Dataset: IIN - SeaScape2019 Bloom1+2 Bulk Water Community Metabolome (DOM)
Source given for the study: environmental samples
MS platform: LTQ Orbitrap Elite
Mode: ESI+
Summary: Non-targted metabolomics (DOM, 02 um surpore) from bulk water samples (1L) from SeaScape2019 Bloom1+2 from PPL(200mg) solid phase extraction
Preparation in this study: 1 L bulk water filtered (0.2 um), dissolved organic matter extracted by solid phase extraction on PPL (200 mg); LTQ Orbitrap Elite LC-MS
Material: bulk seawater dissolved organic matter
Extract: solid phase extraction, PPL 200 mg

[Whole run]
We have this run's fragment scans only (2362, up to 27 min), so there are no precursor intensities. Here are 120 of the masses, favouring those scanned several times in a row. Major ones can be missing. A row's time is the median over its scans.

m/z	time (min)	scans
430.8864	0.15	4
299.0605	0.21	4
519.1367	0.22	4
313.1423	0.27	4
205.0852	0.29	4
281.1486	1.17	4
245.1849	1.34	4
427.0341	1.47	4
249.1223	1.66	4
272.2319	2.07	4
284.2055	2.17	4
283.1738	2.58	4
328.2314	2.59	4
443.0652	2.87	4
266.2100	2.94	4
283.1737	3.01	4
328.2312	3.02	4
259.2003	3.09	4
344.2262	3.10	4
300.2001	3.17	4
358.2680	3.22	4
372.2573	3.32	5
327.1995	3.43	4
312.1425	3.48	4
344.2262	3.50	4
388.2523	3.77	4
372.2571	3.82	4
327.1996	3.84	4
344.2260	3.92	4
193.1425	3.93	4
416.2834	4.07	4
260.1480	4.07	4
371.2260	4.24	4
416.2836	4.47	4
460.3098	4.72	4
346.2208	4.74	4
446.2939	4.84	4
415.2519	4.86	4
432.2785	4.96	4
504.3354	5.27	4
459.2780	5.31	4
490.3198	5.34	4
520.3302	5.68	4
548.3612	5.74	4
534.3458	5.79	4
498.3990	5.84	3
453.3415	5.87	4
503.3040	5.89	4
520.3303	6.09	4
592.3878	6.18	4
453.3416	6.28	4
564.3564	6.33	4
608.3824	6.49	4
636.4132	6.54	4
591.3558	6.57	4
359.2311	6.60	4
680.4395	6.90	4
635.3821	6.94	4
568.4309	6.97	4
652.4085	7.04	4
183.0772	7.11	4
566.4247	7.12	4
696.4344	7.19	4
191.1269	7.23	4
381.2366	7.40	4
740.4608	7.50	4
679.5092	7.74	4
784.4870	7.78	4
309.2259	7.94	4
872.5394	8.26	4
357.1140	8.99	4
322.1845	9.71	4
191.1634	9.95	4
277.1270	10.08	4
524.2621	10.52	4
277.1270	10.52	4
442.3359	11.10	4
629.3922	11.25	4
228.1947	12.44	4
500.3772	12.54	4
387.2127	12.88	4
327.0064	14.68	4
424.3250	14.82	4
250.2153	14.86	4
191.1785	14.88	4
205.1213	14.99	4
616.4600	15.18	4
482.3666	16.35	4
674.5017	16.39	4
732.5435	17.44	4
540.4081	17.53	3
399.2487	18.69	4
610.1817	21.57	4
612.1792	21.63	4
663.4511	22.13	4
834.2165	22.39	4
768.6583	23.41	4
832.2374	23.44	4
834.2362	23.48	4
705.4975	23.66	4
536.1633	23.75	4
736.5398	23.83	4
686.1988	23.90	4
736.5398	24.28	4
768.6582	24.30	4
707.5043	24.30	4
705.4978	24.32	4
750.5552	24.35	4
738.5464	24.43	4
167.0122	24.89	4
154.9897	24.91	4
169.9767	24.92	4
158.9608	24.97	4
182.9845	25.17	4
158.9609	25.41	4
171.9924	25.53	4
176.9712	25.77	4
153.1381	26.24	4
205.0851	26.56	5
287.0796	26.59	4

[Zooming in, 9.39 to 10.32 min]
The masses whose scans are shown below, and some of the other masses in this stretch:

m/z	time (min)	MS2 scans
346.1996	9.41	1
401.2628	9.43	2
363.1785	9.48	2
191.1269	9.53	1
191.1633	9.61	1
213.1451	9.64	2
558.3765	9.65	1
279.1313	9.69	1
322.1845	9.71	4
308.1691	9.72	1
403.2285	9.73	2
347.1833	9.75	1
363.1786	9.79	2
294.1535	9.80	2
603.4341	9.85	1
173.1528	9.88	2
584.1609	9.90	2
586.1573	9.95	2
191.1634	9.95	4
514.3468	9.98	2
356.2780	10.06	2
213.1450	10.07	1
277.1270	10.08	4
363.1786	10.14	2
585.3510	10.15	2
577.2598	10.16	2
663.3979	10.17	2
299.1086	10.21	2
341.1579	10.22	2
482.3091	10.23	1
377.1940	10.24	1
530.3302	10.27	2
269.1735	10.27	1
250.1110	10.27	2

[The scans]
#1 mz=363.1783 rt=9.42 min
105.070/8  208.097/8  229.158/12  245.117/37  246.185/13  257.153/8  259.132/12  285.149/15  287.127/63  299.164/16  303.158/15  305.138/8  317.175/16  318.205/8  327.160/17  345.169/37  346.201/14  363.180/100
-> Ion C20H27O6+, likely [M+H]+ of C20H26O6; structure open. (p = 0.93).
Peaks: m/z 105.070 C8H9+; m/z 229.158 C16H21O+; m/z 245.117 C15H17O3+; m/z 257.153 C17H21O2+; m/z 259.132 C16H19O3+; m/z 285.149 C18H21O3+ (C2H6O3 lost); m/z 287.127 C17H19O4+ (C3H8O2 lost); m/z 299.164 C19H23O3+ (CH2O2 + H2O lost); m/z 303.158 C18H23O4+ (C2H4O2 lost); m/z 305.138 C17H21O5+ (C3H6O lost); m/z 345.169 C20H25O5+ (H2O lost); m/z 363.180 C20H27O6+ precursor

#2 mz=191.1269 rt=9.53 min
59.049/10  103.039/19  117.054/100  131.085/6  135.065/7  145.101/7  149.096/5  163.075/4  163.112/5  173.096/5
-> Ion C9H19O4+, likely [M+H]+ of C9H18O4; structure open. (p = 0.94).
Peaks: m/z 59.049 C3H7O+; m/z 103.039 C4H7O3+ (C5H12O lost); m/z 117.054 C5H9O3+ (C4H10O lost); m/z 135.065 C5H11O4+ (C4H8 lost)

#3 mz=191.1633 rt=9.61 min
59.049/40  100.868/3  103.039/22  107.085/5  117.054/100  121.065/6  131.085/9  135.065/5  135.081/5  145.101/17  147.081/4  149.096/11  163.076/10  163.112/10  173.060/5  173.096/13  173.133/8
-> Best ion formula, uncertain: C10H23O3+. This spectrum alone may not be enough to confirm it.

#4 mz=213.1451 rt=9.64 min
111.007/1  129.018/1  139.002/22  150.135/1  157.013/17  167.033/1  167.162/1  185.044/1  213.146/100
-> No confident formula. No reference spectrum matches.

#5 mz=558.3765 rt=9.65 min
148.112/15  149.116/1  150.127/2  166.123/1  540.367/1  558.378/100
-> Small ions: 150.127 C10H16N+, 148.112 C10H14N+. No confident formula. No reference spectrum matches.

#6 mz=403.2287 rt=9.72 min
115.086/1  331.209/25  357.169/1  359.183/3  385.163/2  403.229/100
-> Ion C18H36NaO8+, likely [M+Na]+ of C18H36O8; structure open. (p = 0.92). Likely class: Carboxylic acids and derivatives. A better scan would help confirm this.
Structure candidates for C18H36O8 [M+Na]+, most likely first: 0.29 CCC(C)COCCOCCOCCOCCOCCOCCC(=O)O; 0.20 CCCCCOCCOCCOCCOCCOCCOCCC(=O)O; 0.03 CC(O)COC(C)COC(C)COC(C)COC(C)COCCC(=O)O; 0.48 none of these
Peaks: m/z 331.209 C15H32NaO6+ (C3H4O2 lost); m/z 403.229 C18H36NaO8+ precursor

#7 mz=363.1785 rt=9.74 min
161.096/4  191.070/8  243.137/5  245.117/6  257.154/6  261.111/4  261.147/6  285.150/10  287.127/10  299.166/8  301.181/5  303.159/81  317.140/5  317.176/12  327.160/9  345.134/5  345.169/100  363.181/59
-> Ion C20H27O6+, likely [M+H]+ of C20H26O6; structure open. (p = 0.97).
Peaks: m/z 161.096 C11H13O+; m/z 191.070 C11H11O3+; m/z 243.137 C16H19O2+; m/z 245.117 C15H17O3+; m/z 257.154 C17H21O2+; m/z 261.111 C15H17O4+; m/z 261.147 C16H21O3+; m/z 287.127 C17H19O4+ (C3H8O2 lost); m/z 303.159 C18H23O4+ (C2H4O2 lost); m/z 345.169 C20H25O5+ (H2O lost); m/z 363.181 C20H27O6+ precursor

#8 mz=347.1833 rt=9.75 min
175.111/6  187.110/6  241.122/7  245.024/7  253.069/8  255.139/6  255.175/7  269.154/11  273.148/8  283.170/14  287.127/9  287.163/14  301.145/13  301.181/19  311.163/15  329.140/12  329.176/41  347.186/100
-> Ion C20H27O5+, likely [M+H]+ of C20H26O5; structure open.

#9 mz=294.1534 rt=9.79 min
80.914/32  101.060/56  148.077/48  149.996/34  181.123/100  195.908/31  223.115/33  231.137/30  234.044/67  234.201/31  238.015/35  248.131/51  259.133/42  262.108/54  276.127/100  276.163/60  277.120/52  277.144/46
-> Best ion formula, uncertain: C12H24NO7+. A better scan would help confirm this.

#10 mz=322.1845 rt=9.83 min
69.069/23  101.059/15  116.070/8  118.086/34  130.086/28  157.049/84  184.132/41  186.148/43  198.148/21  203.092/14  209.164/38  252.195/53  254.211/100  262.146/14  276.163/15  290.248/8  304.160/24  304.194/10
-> Composition C14H28NO7+; not identified further. A better scan would help confirm this. (p = 0.94).
Peaks: m/z 69.069 C5H9+; m/z 101.059 C5H9O2+; m/z 157.049 C7H9O4+; m/z 184.132 C10H18NO2+; m/z 186.148 C10H20NO2+; m/z 198.148 C11H20NO2+; m/z 203.092 C9H15O5+

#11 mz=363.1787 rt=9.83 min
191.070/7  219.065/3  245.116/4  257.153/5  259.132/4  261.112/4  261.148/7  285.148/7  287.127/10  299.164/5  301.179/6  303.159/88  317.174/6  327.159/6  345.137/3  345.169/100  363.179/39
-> Ion C20H27O6+, likely [M+H]+ of C20H26O6; structure open. (p = 0.96).
Peaks: m/z 191.070 C11H11O3+; m/z 245.116 C15H17O3+; m/z 257.153 C17H21O2+; m/z 259.132 C16H19O3+; m/z 261.112 C15H17O4+; m/z 261.148 C16H21O3+; m/z 285.148 C18H21O3+ (C2H6O3 lost); m/z 287.127 C17H19O4+ (C3H8O2 lost); m/z 299.164 C19H23O3+ (CH2O2 + H2O lost); m/z 301.179 C19H25O3+ (CH2O3 lost); m/z 303.159 C18H23O4+ (C2H4O2 lost); m/z 317.174 C19H25O4+ (CH2O2 lost); m/z 327.159 C20H23O4+ (2 H2O lost); m/z 345.169 C20H25O5+ (H2O lost); m/z 363.179 C20H27O6+ precursor

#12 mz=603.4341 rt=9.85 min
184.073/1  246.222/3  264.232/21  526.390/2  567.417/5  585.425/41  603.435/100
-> Composition C35H59N2O6+; not identified further. (p = 0.98).
Peaks: m/z 246.222 C17H28N+; m/z 264.232 C17H30NO+; m/z 585.425 C35H57N2O5+ (H2O lost); m/z 603.435 C35H59N2O6+ precursor

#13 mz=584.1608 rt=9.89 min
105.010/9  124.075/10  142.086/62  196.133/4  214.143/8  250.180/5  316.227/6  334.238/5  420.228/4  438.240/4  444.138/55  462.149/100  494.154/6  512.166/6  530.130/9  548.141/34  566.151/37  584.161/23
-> Mass differences fit H2O to 566.151, 2 H2O to 548.141. Small ions: 142.086 C7H12NO2+, 124.075 C7H10NO+. No confident formula. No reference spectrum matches.

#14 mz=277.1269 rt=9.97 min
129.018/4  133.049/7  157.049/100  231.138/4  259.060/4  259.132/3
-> Putatively Triethyl citrate (C12H20O7, [M+H]+): CCOC(=O)CC(O)(CC(=O)OCC)C(=O)OCC. Class: Organic acids and derivatives / Carboxylic acids and derivatives.
Peaks: m/z 129.018 C5H5O4+; m/z 133.049 C5H9O4+; m/z 157.049 C7H9O4+

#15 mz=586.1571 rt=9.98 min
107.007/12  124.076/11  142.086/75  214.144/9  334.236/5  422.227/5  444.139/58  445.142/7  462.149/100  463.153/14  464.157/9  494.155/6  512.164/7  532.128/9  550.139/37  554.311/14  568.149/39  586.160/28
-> Mass differences fit H2O to 568.149. Small ions: 142.086 C7H12NO2+, 124.076 C7H10NO+. No confident formula. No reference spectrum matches.

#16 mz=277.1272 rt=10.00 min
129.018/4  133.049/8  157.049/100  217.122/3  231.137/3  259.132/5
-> Level 2: Triethyl citrate | C12H20O7 | [M+H]+ | CCOC(=O)CC(O)(CC(=O)OCC)C(=O)OCC. Class: Organic acids and derivatives / Carboxylic acids and derivatives.
Peaks: m/z 129.018 C5H5O4+; m/z 133.049 C5H9O4+; m/z 157.049 C7H9O4+

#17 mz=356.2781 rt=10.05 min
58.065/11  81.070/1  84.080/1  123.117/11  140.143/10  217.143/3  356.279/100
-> Composition C20H38NO4+; not identified further. (p = 1.00). Likely class: Fatty Acyls.
Peaks: m/z 58.065 C3H8N+; m/z 81.070 C6H9+; m/z 84.080 C5H10N+; m/z 123.117 C9H15+; m/z 140.143 C9H18N+; m/z 217.143 C11H21O4+; m/z 356.279 C20H38NO4+ precursor

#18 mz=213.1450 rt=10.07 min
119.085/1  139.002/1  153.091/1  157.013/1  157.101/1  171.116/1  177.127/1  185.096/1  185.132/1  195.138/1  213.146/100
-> Best ion formula, uncertain: C10H22NaO3+. This ion alone may not settle the call.

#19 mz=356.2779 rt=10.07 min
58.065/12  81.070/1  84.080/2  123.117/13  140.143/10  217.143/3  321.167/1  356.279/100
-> Composition C20H38NO4+; not identified further. (p = 1.00). Likely class: Fatty Acyls.
Peaks: m/z 58.065 C3H8N+; m/z 81.070 C6H9+; m/z 84.080 C5H10N+; m/z 123.117 C9H15+; m/z 140.143 C9H18N+; m/z 217.143 C11H21O4+; m/z 356.279 C20H38NO4+ precursor

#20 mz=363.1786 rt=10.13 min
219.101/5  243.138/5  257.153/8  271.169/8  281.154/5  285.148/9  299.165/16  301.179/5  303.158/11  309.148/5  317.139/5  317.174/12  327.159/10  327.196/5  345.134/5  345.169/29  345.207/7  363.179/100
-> Ion C20H27O6+, likely [M+H]+ of C20H26O6; structure open. (p = 0.93).
Peaks: m/z 219.101 C13H15O3+; m/z 243.138 C16H19O2+; m/z 257.153 C17H21O2+; m/z 271.169 C18H23O2+ (C2H4O4 lost); m/z 281.154 C19H21O2+; m/z 285.148 C18H21O3+ (C2H6O3 lost); m/z 301.179 C19H25O3+ (CH2O3 lost); m/z 303.158 C18H23O4+ (C2H4O2 lost); m/z 309.148 C20H21O3+ (3 H2O lost); m/z 317.139 C18H21O5+ (C2H6O lost); m/z 317.174 C19H25O4+ (CH2O2 lost); m/z 327.159 C20H23O4+ (2 H2O lost); m/z 345.169 C20H25O5+ (H2O lost); m/z 363.179 C20H27O6+ precursor

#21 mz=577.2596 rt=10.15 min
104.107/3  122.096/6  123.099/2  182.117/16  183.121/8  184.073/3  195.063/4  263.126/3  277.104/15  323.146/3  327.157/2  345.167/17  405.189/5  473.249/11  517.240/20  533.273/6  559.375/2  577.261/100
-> Ion C28H42NaO11+, likely [M+Na]+ of C28H42O11; structure open. (p = 0.89).
Peaks: m/z 195.063 C8H12NaO4+; m/z 263.126 C13H20NaO4+; m/z 277.104 C13H18NaO5+; m/z 323.146 C15H24NaO6+; m/z 327.157 C18H24NaO4+; m/z 345.167 C18H26NaO5+; m/z 405.189 C22H29O7+; m/z 473.249 C25H38NaO7+; m/z 517.240 C26H38NaO9+ (C2H4O2 lost); m/z 577.261 C28H42NaO11+ precursor

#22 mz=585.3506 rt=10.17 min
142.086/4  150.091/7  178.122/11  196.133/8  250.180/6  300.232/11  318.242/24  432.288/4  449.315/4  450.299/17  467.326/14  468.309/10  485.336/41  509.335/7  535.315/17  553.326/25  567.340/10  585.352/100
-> Best ion formula, uncertain: C33H49N2O7+. (p = 0.55).
Peaks: m/z 142.086 C7H12NO2+; m/z 150.091 C9H12NO+; m/z 178.122 C11H16NO+; m/z 196.133 C11H18NO2+; m/z 250.180 C15H24NO2+; m/z 300.232 C20H30NO+; m/z 318.242 C20H32NO2+; m/z 432.288 C29H38NO2+; m/z 449.315 C29H41N2O2+; m/z 450.299 C29H40NO3+; m/z 467.326 C29H43N2O3+; m/z 468.309 C29H42NO4+; m/z 485.336 C29H45N2O4+; m/z 509.335 C31H45N2O4+ (C2H4O3 lost); m/z 535.315 C32H43N2O5+; m/z 553.326 C32H45N2O6+ (CH4O lost); m/z 567.340 C33H47N2O6+ (H2O lost); m/z 585.352 C33H49N2O7+ precursor

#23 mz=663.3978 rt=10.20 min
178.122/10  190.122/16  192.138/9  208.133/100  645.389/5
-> Ranked ion formulas (unconfirmed): C39H55N2O7+ 0.58. If right, neutral C39H54N2O7, [M+H]+. Under C39H55N2O7+: fragments: 645.389 C39H53N2O6+, 208.133 C12H18NO2+, 192.138 C12H18NO+, 190.122 C12H16NO+, 178.122 C11H16NO+. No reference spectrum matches.

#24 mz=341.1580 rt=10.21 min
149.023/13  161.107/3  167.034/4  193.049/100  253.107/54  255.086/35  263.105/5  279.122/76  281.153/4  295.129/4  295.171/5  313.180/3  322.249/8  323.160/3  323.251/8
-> Ion C17H25O7+, likely [M+H]+ of C17H24O7; structure open. (p = 0.93). Likely class: Benzene and substituted derivatives.
Peaks: m/z 149.023 C8H5O3+; m/z 167.034 C8H7O4+; m/z 193.049 C10H9O4+; m/z 253.107 C13H17O5+ (C4H8O2 lost); m/z 255.086 C12H15O6+ (C5H10O lost); m/z 279.122 C15H19O5+ (C2H6O2 lost)

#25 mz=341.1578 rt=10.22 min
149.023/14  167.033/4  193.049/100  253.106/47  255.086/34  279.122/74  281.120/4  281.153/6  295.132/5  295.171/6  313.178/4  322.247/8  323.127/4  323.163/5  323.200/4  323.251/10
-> Ion C17H25O7+, likely [M+H]+ of C17H24O7; structure open. (p = 0.93). Likely class: Benzene and substituted derivatives.
Peaks: m/z 149.023 C8H5O3+; m/z 193.049 C10H9O4+; m/z 253.106 C13H17O5+ (C4H8O2 lost); m/z 255.086 C12H15O6+ (C5H10O lost); m/z 279.122 C15H19O5+ (C2H6O2 lost)

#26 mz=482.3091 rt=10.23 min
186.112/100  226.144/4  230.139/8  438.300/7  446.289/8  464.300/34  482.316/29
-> Composition C26H44NO7+; not identified further. (p = 0.99).
Peaks: m/z 186.112 C9H16NO3+; m/z 226.144 C12H20NO3+; m/z 230.139 C11H20NO4+; m/z 446.289 C26H40NO5+ (2 H2O lost); m/z 464.300 C26H42NO6+ (H2O lost); m/z 482.316 C26H44NO7+ precursor

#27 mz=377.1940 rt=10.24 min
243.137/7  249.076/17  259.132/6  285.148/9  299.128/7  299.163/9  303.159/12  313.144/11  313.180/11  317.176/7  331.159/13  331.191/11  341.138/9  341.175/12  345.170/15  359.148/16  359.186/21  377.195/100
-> Ion C21H29O6+, likely [M+H]+ of C21H28O6; structure open. (p = 0.84).
Structure candidates for C21H28O6 [M+H]+, most likely first: 0.17 picrasin B, COC1=C(C)C2CC(=O)OC3CC4C(C)CC(O)C(=O)C4(C)C(C1=O)C32C; 0.83 none of these
Peaks: m/z 243.137 C16H19O2+; m/z 249.076 C13H13O5+; m/z 259.132 C16H19O3+; m/z 285.148 C18H21O3+ (C3H8O3 lost); m/z 299.128 C18H19O4+; m/z 299.163 C19H23O3+ (C2H6O3 lost); m/z 303.159 C18H23O4+ (C3H6O2 lost); m/z 313.144 C19H21O4+; m/z 341.175 C21H25O4+ (2 H2O lost); m/z 345.170 C20H25O5+ (CH4O lost); m/z 377.195 C21H29O6+ precursor

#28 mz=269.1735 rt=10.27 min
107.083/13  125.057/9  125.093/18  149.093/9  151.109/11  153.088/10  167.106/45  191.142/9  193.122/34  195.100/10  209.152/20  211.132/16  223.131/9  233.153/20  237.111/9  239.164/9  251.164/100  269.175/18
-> Ion C15H25O4+, likely [M+H]+ of C15H24O4; structure open. (p = 0.70).
Structure candidates for C15H24O4 [M+H]+, most likely first: 0.29 CC1CCC2C(C)COC3OC4(C)CCC1C32OO4; 0.17 Deoxydihydro-artemisinin, CC1CCC2C(C)C(O)OC3OC4(C)CCC1C32O4; 0.54 none of these
Peaks: m/z 167.106 C10H15O2+; m/z 191.142 C13H19O+ (C2H6O3 lost); m/z 193.122 C12H17O2+ (C3H8O2 lost); m/z 211.132 C12H19O3+ (C3H6O lost); m/z 233.153 C15H21O2+ (2 H2O lost); m/z 239.164 C14H23O3+ (CH2O lost); m/z 251.164 C15H23O3+ (H2O lost); m/z 269.175 C15H25O4+ precursor

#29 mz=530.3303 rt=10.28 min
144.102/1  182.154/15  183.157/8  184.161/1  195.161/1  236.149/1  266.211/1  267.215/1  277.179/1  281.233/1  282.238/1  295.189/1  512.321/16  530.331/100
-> Mass differences fit H2O to 512.321. Small ions: 144.102 C7H14NO2+. No confident formula. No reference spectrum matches.

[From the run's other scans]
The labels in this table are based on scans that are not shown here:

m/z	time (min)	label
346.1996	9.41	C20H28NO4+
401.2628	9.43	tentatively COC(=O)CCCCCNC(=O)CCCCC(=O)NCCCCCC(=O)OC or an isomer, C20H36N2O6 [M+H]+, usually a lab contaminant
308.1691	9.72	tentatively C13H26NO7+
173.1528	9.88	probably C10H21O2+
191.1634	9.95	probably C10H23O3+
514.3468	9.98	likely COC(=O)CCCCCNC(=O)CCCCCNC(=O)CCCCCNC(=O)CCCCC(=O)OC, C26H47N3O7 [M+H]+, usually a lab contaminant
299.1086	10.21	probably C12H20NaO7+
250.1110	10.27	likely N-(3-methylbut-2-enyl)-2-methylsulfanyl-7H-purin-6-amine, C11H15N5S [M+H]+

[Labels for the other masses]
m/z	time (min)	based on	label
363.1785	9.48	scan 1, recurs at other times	probably C20H26O6 [M+H]+ (perhaps background, or a peak's tail)
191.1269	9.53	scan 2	probably C9H18O4 [M+H]+
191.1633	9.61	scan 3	tentatively C10H23O3+
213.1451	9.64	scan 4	unassigned
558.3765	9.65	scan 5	unassigned
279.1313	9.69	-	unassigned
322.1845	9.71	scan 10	probably C14H28NO7+
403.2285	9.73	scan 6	probably C18H36O8 [M+Na]+
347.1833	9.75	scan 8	probably C20H26O5 [M+H]+
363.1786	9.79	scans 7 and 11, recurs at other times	probably C20H26O6 [M+H]+ (perhaps background, or a peak's tail)
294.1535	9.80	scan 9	tentatively C12H24NO7+
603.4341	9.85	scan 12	C35H59N2O6+
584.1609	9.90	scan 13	unassigned
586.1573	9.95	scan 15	unassigned
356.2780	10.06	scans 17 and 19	C20H38NO4+
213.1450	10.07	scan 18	tentatively C10H22NaO3+
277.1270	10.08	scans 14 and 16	putatively Triethyl citrate, C12H20O7 [M+H]+, usually a lab contaminant
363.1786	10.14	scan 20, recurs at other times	probably C20H26O6 [M+H]+ (perhaps background, or a peak's tail)
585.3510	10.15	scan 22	tentatively C33H49N2O7+
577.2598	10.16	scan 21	probably C28H42O11 [M+Na]+
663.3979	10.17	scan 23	unassigned
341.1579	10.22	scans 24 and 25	probably C17H24O7 [M+H]+
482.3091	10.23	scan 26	C26H44NO7+
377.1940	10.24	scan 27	probably C21H28O6 [M+H]+
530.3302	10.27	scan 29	unassigned
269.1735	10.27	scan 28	probably C15H24O4 [M+H]+